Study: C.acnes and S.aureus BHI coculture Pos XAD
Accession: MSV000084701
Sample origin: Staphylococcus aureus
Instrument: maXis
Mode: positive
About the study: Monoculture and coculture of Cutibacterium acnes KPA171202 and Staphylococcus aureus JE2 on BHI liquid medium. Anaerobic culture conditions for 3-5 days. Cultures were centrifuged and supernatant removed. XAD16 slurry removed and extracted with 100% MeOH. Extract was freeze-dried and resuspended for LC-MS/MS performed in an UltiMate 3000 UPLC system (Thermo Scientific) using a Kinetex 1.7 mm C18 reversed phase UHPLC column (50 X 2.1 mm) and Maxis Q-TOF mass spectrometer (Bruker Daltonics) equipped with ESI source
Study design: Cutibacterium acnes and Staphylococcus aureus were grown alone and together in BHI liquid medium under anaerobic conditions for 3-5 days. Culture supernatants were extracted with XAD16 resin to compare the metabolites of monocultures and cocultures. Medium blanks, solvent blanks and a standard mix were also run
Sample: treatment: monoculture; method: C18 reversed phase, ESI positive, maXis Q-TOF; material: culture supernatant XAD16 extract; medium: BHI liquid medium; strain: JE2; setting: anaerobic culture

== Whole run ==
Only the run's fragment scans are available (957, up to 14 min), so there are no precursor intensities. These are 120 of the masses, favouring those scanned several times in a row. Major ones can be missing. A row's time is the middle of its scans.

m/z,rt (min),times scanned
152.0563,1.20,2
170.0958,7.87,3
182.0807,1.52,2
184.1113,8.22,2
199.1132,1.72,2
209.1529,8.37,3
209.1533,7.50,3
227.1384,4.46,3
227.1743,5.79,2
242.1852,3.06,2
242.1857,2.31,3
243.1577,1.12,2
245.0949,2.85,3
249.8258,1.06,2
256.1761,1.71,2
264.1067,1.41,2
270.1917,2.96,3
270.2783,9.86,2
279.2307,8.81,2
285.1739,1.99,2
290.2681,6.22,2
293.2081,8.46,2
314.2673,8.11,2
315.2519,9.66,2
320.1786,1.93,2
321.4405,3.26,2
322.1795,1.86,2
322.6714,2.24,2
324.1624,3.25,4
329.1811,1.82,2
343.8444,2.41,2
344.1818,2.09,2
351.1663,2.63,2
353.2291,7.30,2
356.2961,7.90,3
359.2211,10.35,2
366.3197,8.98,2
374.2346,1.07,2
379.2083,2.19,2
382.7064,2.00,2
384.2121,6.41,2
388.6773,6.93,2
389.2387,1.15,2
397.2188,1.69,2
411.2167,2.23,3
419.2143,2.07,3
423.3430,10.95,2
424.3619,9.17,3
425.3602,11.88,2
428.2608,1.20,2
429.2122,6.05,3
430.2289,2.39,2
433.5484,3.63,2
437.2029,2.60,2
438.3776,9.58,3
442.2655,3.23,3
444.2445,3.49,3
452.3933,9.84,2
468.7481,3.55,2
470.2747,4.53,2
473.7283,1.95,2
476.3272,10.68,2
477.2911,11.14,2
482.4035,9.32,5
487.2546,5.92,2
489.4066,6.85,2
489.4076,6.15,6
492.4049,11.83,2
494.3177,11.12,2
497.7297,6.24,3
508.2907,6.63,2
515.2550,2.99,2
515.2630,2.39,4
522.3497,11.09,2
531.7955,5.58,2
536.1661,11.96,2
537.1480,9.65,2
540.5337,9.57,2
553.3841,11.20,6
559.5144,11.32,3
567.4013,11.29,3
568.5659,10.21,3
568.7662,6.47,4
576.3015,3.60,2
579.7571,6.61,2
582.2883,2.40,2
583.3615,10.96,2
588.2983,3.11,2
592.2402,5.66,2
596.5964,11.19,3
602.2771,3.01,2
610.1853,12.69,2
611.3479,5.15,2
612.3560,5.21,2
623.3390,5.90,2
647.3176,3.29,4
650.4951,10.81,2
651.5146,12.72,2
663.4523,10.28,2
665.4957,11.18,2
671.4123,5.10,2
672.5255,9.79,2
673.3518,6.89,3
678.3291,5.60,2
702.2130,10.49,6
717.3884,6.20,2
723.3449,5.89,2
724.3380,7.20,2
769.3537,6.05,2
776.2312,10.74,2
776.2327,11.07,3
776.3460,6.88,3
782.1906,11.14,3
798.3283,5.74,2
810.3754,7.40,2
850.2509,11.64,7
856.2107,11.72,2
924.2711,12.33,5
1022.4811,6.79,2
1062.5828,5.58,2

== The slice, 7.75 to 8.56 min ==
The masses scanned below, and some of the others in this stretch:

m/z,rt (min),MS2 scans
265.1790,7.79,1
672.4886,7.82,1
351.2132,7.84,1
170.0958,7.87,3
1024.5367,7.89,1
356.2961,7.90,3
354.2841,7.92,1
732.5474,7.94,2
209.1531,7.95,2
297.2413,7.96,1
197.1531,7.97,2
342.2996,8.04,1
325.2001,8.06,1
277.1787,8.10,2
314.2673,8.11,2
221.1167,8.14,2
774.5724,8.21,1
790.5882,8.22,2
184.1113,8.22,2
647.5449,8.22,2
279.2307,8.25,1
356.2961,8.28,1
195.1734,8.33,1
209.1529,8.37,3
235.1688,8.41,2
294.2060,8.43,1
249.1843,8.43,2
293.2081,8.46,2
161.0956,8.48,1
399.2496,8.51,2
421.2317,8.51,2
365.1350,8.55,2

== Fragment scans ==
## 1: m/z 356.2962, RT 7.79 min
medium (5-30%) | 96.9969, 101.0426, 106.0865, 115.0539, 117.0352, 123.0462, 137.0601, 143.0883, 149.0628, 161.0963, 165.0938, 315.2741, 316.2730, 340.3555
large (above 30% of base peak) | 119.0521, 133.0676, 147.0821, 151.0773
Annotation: Low-mass fragments fit 137.0601 C8H9O2+, 115.0539 C9H7+, 106.0865 C4H12NO2+.

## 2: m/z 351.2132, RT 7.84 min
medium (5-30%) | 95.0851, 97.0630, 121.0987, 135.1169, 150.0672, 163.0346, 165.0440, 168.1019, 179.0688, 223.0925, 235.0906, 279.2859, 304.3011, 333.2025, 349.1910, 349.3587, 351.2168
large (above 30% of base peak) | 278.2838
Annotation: Losses from the precursor: H2O to 333.2025. Low-mass fragments fit 135.1169 C10H15+, 95.0851 C7H11+.

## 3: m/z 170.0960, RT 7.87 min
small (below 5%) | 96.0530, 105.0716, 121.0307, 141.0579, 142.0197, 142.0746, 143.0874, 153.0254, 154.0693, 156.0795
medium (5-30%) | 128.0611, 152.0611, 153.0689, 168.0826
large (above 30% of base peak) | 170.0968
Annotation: Ion formula C12H12N+; adduct and structure open. This scan alone may not settle the call.
Assigned peaks:
  128.0611 C10H8+•
  152.0611 C12H8+•
  153.0689 C12H9+ (NH3 lost)
  156.0795 C11H10N+ (CH2 lost)
  170.0968 precursor

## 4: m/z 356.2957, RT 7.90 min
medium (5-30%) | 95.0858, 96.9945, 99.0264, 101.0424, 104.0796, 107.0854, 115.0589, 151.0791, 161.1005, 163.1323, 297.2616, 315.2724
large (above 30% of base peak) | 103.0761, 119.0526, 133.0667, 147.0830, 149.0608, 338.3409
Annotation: Low-mass fragments fit 107.0854 C8H11+, 95.0858 C7H11+.

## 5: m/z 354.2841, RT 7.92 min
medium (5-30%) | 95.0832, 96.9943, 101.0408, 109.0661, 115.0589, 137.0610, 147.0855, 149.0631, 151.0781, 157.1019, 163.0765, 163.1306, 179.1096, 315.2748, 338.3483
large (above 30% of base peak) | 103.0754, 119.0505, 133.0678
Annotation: Ion formula probably C17H40NO6+. The call may need more than this one scan.

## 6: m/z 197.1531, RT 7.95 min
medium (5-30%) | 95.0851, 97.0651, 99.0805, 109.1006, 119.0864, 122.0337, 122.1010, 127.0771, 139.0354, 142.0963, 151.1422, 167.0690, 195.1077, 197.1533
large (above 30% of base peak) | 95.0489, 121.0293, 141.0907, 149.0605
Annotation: Ion formula probably C12H21O2+. The call may need more than this one scan.
Assigned peaks:
  95.0489 C6H7O+
  95.0851 C7H11+
  97.0651 C6H9O+
  99.0805 C6H11O+ (C6H10O lost)
  109.1006 C8H13+ (C4H8O2 lost)
  141.0907 C8H13O2+ (C4H8 lost)
  197.1533 precursor

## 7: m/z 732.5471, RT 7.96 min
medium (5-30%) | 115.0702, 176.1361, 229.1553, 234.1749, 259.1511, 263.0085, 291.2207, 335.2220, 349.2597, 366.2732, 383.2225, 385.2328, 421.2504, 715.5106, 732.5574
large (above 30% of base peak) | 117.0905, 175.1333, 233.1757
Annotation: Ion formula C36H78NO13+; adduct and structure open. Likely class: Organooxygen compounds.
Assigned peaks:
  117.0905 C6H13O2+
  175.1333 C9H19O3+
  233.1757 C15H23NO+•
  335.2220 C20H31O4+
  349.2597 C21H35NO3+•

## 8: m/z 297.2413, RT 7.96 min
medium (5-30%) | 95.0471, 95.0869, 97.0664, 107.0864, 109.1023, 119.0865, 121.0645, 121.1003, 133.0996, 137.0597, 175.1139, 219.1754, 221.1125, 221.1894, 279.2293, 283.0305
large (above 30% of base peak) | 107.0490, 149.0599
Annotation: Ion formula probably C18H33O3+. This ion alone may not settle the call.
Assigned peaks:
  107.0490 C7H7O+
  121.0645 C8H9O+
  121.1003 C9H13+
  137.0597 C8H9O2+
  221.1894 C15H25O+ (C3H8O2 lost)
  279.2293 C18H31O2+ (H2O lost)

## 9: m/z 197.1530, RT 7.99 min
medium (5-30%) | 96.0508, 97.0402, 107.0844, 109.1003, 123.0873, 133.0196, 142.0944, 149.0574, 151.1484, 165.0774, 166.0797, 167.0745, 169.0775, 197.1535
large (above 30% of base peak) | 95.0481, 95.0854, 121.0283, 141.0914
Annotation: Ion formula probably C12H21O2+. The call may need more than this one scan.
Assigned peaks:
  95.0481 C6H7O+
  95.0854 C7H11+
  107.0844 C8H11+ (C4H10O2 lost)
  109.1003 C8H13+ (C4H8O2 lost)
  141.0914 C8H13O2+ (C4H8 lost)
  151.1484 C11H19+ (CH2O2 lost)
  197.1535 precursor

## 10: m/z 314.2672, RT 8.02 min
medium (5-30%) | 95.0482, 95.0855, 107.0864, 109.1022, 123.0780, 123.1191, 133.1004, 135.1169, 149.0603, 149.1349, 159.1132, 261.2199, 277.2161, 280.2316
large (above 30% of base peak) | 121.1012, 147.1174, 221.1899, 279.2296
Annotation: Ion formula probably C18H36NO3+.

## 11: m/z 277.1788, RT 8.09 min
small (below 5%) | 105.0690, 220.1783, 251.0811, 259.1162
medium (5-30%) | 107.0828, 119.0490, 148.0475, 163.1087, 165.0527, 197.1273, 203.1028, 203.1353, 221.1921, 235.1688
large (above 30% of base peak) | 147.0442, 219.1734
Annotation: Likely formula C17H24O3 ([M+H]+, ion C17H25O3+). This scan alone may not settle the call.
Assigned peaks:
  105.0690 C8H9+
  119.0490 C8H7O+
  147.0442 C9H7O2+
  219.1734 C15H23O+ (C2H2O2 lost)
  235.1688 C15H23O2+ (C2H2O lost)

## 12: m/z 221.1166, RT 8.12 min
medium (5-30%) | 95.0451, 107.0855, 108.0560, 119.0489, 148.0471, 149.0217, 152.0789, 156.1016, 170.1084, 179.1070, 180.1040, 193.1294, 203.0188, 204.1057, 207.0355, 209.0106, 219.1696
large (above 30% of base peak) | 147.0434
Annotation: Likely formula C13H16O3 ([M+H]+, ion C13H17O3+).
Assigned peaks:
  107.0855 C8H11+
  119.0489 C8H7O+
  147.0434 C9H7O2+ (C4H10O lost)
  179.1070 C11H15O2+ (C2H2O lost)

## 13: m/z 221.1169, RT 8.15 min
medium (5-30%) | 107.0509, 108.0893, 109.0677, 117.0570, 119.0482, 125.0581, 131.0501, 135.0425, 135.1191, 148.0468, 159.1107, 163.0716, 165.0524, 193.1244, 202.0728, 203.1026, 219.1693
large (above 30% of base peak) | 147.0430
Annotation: Likely formula C13H16O3 ([M+H]+, ion C13H17O3+).
Assigned peaks:
  119.0482 C8H7O+
  147.0430 C9H7O2+ (C4H10O lost)

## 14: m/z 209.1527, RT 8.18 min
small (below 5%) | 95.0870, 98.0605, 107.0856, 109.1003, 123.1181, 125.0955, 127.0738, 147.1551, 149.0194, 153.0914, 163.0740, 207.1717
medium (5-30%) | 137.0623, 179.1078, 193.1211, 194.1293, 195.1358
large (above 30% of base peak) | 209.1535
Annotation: Ion formula probably C13H21O2+. This scan alone may not settle the call.
Assigned peaks:
  107.0856 C8H11+
  109.1003 C8H13+
  125.0955 C8H13O+ (C5H8O lost)
  153.0914 C9H13O2+ (C4H8 lost)
  193.1211 C12H17O2+ (CH4 lost)
  194.1293 C12H18O2+•
  209.1535 precursor
Candidates for C13H20O2 [M+H]+, with the chance of each:
  CC(=O)C=CC12OC1(C)CCCC2(C)C (0.17)
  none of these (0.83)

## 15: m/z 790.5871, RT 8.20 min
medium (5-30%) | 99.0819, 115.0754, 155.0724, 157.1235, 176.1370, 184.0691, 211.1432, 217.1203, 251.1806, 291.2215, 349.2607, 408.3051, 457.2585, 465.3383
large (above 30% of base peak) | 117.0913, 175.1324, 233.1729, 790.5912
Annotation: Ion formula probably C39H84NO14+. The call may need more than this one scan.
Assigned peaks:
  115.0754 C6H11O2+
  117.0913 C6H13O2+
  155.0724 C11H9N+•
  175.1324 C9H19O3+
  217.1203 C14H17O2+
  233.1729 C12H25O4+
  349.2607 C21H35NO3+•
  790.5912 precursor
Candidates for C39H80O14 [M+NH4]+, with the chance of each:
  CC(O)COC(C)COC(C)COC(C)COC(C)COC(C)COC(C)COC(C)COC(C)COC(C)COC(C)COC(C)COC(C)CO (0.39)
  none of these (0.61)

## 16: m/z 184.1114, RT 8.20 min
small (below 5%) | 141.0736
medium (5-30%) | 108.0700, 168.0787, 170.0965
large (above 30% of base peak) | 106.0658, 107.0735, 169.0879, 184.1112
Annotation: Tentatively 4-methyl-N-phenylaniline, Cc1ccc(Nc2ccccc2)cc1 or a related isomer (C13H13N, [M+H]+).
Assigned peaks:
  106.0658 C7H8N+ (C6H6 lost)
  107.0735 C7H9N+•
  169.0879 C12H11N+•
  170.0965 C12H12N+ (CH2 lost)
  184.1112 precursor

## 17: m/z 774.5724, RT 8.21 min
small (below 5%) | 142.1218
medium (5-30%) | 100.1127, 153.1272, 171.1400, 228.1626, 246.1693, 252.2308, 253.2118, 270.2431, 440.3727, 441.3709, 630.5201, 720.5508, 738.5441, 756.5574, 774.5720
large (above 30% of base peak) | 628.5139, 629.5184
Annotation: Tentatively Rhizoleucinoside, CCCCCCCC(CC(=O)NC(CO)CC(C)C)OC(=O)CC(CCCCCCC)OC(=O)CC(CCCCCCC)OC1OC(C)C(O)C(O)C1O or a related isomer (C42H79NO11, [M+H]+). Likely class: Fatty Acyls.
Assigned peaks:
  100.1127 C6H14N+
  142.1218 C8H16NO+
  153.1272 C10H17O+
  246.1693 C12H24NO4+
  252.2308 C16H30NO+
  270.2431 C16H32NO2+
  440.3727 C26H50NO4+
  628.5139 C36H70NO7+
  756.5574 C42H78NO10+ (H2O lost)
  774.5720 precursor

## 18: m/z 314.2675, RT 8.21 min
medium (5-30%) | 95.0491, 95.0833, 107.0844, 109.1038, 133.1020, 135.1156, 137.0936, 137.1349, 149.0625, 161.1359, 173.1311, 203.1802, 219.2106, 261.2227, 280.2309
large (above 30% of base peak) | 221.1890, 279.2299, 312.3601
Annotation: Ion formula C18H36NO3+; adduct and structure open.

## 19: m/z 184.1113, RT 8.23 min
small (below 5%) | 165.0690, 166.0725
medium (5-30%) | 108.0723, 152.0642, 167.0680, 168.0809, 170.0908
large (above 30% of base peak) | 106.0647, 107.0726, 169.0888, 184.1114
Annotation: Tentatively 4-methyl-N-phenylaniline, Cc1ccc(Nc2ccccc2)cc1 or a related isomer (C13H13N, [M+H]+). Likely class: Benzene and substituted derivatives.
Assigned peaks:
  106.0647 C7H8N+ (C6H6 lost)
  107.0726 C7H9N+•
  168.0809 C12H10N+ (CH4 lost)
  169.0888 C12H11N+•
  184.1114 precursor

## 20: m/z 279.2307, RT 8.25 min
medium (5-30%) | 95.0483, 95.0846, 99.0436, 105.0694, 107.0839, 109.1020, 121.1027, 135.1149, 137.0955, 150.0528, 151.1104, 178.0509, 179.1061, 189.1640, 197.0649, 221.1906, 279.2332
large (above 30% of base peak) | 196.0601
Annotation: Ion formula probably C18H31O2+. Some main peaks are unassigned, so the spectrum may be mixed.

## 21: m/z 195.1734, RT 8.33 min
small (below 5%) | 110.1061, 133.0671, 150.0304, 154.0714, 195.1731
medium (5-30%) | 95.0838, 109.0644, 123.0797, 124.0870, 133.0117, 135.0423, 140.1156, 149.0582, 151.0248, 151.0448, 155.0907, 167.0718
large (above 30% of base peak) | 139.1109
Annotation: Likely formula C13H22O ([M+H]+, ion C13H23O+).
Assigned peaks:
  109.0644 C7H9O+ (C6H14 lost)
  123.0797 C8H11O+ (C5H12 lost)
  139.1109 C9H15O+ (C4H8 lost)
  195.1731 precursor

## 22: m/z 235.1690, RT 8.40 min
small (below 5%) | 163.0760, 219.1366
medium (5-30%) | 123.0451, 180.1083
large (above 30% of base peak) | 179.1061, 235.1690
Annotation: Likely 3,5-Ditert-butyl-4-hydroxybenzaldehyde, CC(C)(C)c1cc(C=O)cc(C(C)(C)C)c1O (C15H22O2, [M+H]+). This scan alone may not settle the call.
Assigned peaks:
  179.1061 C11H15O2+ (piece *c1cc(C=O)cc(C(C)(C)C)c1O)
  219.1366 C14H19O2+ (CH4 lost)
  235.1690 precursor
Candidates for C15H22O2 [M+H]+, with the chance of each:
  3,5-Ditert-butyl-4-hydroxybenzaldehyde, CC(C)(C)c1cc(C=O)cc(C(C)(C)C)c1O (0.86)
  none of these (0.14)

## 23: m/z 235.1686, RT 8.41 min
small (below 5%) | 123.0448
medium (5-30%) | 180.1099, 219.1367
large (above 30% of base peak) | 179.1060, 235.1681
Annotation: C15H22O2, seen as [M+H]+; assigned to 3,5-Ditert-butyl-4-hydroxybenzaldehyde, CC(C)(C)c1cc(C=O)cc(C(C)(C)C)c1O.
Assigned peaks:
  179.1060 C11H15O2+ (piece *c1cc(C=O)cc(C(C)(C)C)c1O)
  219.1367 C14H19O2+ (CH4 lost)
  235.1681 precursor
Candidates for C15H22O2 [M+H]+, with the chance of each:
  3,5-Ditert-butyl-4-hydroxybenzaldehyde, CC(C)(C)c1cc(C=O)cc(C(C)(C)C)c1O (0.91)
  3,5-Di-tert-butylsalicylaldehyde, CC(C)(C)c1cc(C=O)c(O)c(C(C)(C)C)c1 (0.05)
  none of these (0.04)

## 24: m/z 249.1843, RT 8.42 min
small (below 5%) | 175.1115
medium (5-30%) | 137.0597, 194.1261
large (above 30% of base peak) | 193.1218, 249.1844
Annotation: Likely 3',5'-Bis(tert-butyl)-4'-hydroxyacetophenone, CC(=O)c1cc(C(C)(C)C)c(O)c(C(C)(C)C)c1 (C16H24O2, [M+H]+).
Assigned peaks:
  137.0597 C8H9O2+
  175.1115 C12H15O+ (C4H10O lost)
  193.1218 C12H17O2+ (piece *c1cc(C(C)=O)cc(C(C)(C)C)c1O)
  249.1844 precursor
Candidates for C16H24O2 [M+H]+, with the chance of each:
  3',5'-Bis(tert-butyl)-4'-hydroxyacetophenone, CC(=O)c1cc(C(C)(C)C)c(O)c(C(C)(C)C)c1 (0.86)
  1-(3,5-dibutyl-4-hydroxyphenyl)ethanone, CCCCc1cc(C(C)=O)cc(CCCC)c1O (0.04)
  none of these (0.10)

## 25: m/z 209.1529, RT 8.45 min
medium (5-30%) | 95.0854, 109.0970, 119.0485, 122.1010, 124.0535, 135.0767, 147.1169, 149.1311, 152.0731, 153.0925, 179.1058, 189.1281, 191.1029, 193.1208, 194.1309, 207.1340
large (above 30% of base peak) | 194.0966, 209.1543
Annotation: Ion formula C13H21O2+; adduct and structure open.

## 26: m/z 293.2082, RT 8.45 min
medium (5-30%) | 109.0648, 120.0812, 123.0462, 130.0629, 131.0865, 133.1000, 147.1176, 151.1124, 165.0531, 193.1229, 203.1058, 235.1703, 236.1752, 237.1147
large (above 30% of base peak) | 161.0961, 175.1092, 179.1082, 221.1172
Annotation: Low-mass fragments fit 133.1000 C10H13+.

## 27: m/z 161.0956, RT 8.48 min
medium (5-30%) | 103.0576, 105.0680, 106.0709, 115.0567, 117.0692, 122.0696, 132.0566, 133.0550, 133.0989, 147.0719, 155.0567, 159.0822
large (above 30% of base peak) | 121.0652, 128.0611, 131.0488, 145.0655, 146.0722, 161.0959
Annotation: Ion formula probably C11H13O+. May be an in-source fragment.
Assigned peaks:
  117.0692 C9H9+ (C2H4O lost)
  121.0652 C8H9O+ (C3H4 lost)
  128.0611 C10H8+•
  131.0488 C9H7O+ (C2H6 lost)
  146.0722 C10H10O+•
  161.0959 precursor

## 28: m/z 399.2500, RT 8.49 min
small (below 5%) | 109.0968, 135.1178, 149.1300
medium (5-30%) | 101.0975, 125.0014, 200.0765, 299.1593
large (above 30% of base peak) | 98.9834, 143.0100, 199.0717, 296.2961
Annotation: Likely Tri(butoxyethyl)phosphate, CCCCOCCOP(=O)(OCCOCCCC)OCCOCCCC (C18H39O7P, [M+H]+). Likely class: Organic phosphoric acids and derivatives. This scan alone may not settle the call.
Assigned peaks:
  98.9834 H4O4P+
  143.0100 C2H8O5P+
  199.0717 C6H16O5P+
  299.1593 C12H28O6P+ (piece *OP(=O)(OCCOCCCC)OCCOCCCC)
Candidates for C18H39O7P [M+H]+, with the chance of each:
  Tri(butoxyethyl)phosphate, CCCCOCCOP(=O)(OCCOCCCC)OCCOCCCC (0.85)
  none of these (0.15)

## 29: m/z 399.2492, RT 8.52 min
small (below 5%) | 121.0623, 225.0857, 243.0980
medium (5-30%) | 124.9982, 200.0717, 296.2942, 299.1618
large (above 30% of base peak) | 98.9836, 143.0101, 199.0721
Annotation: Likely Tri(butoxyethyl)phosphate, CCCCOCCOP(=O)(OCCOCCCC)OCCOCCCC (C18H39O7P, [M+H]+).
Assigned peaks:
  98.9836 H4O4P+
  143.0101 C2H8O5P+
  199.0721 C6H16O5P+
  243.0980 C8H20O6P+
  299.1618 C12H28O6P+ (piece *OP(=O)(OCCOCCCC)OCCOCCCC)
Candidates for C18H39O7P [M+H]+, with the chance of each:
  Tri(butoxyethyl)phosphate, CCCCOCCOP(=O)(OCCOCCCC)OCCOCCCC (0.87)
  none of these (0.13)

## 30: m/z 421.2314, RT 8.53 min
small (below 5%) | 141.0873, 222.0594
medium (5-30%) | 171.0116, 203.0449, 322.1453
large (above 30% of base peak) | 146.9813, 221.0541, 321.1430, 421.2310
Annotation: Appears at about the same time as scan 28, and together they fit one molecule, C18H39O7P, as [M+H]+ there and [M+Na]+ here. That would make the ion C18H39NaO7P+.
Assigned peaks:
  141.0873 C6H14NaO2+
  146.9813 C2H5NaO4P+
  221.0541 C6H15NaO5P+
  321.1430 C12H27NaO6P+
  421.2310 precursor
Candidates for C18H39O7P [M+Na]+, with the chance of each:
  Tri(butoxyethyl)phosphate, CCCCOCCOP(=O)(OCCOCCCC)OCCOCCCC (0.17)
  none of these (0.83)

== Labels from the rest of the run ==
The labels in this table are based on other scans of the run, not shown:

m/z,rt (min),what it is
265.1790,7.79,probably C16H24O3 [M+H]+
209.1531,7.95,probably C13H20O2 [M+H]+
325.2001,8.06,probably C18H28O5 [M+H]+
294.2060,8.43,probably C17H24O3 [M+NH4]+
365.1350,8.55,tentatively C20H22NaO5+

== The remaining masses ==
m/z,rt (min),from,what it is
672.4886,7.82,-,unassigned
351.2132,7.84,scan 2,unassigned
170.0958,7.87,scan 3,probably C12H12N+
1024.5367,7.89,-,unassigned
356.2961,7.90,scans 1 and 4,unassigned
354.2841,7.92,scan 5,tentatively C17H40NO6+
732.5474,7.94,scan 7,C36H78NO13+
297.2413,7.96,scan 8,tentatively C18H33O3+
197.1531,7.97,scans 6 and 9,tentatively C12H21O2+
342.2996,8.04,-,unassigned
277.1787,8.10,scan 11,probably C17H24O3 [M+H]+
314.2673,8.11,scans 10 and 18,tentatively C18H36NO3+
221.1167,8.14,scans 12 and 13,probably C13H16O3 [M+H]+
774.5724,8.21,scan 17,"tentatively Rhizoleucinoside or an isomer, C42H79NO11 [M+H]+"
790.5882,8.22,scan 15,tentatively C39H84NO14+
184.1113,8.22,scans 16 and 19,"tentatively 4-methyl-N-phenylaniline or an isomer, C13H13N [M+H]+, usually a lab contaminant"
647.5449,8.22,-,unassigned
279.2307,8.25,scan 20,tentatively C18H31O2+ (the spectrum may be mixed)
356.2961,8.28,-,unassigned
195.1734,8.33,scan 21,probably C13H22O [M+H]+
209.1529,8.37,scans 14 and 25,tentatively C13H21O2+
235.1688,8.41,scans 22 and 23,"likely 3,5-Ditert-butyl-4-hydroxybenzaldehyde, C15H22O2 [M+H]+, usually a lab contaminant"
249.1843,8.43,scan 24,"likely 3',5'-Bis(tert-butyl)-4'-hydroxyacetophenone, C16H24O2 [M+H]+, usually a lab contaminant"
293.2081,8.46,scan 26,unassigned
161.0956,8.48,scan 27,tentatively C11H13O+
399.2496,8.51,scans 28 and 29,"likely Tri(butoxyethyl)phosphate, C18H39O7P [M+H]+, usually a lab contaminant"
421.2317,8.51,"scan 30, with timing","probably [M+Na]+ of the molecule that gives 399.2496 (likely Tri(butoxyethyl)phosphate), usually a lab contaminant"

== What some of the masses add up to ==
- At 8.51 min, 2 masses probably come from one molecule, likely Tri(butoxyethyl)phosphate (C18H39O7P), usually a lab contaminant: 399.2496 [M+H]+ and 421.2317 [M+Na]+.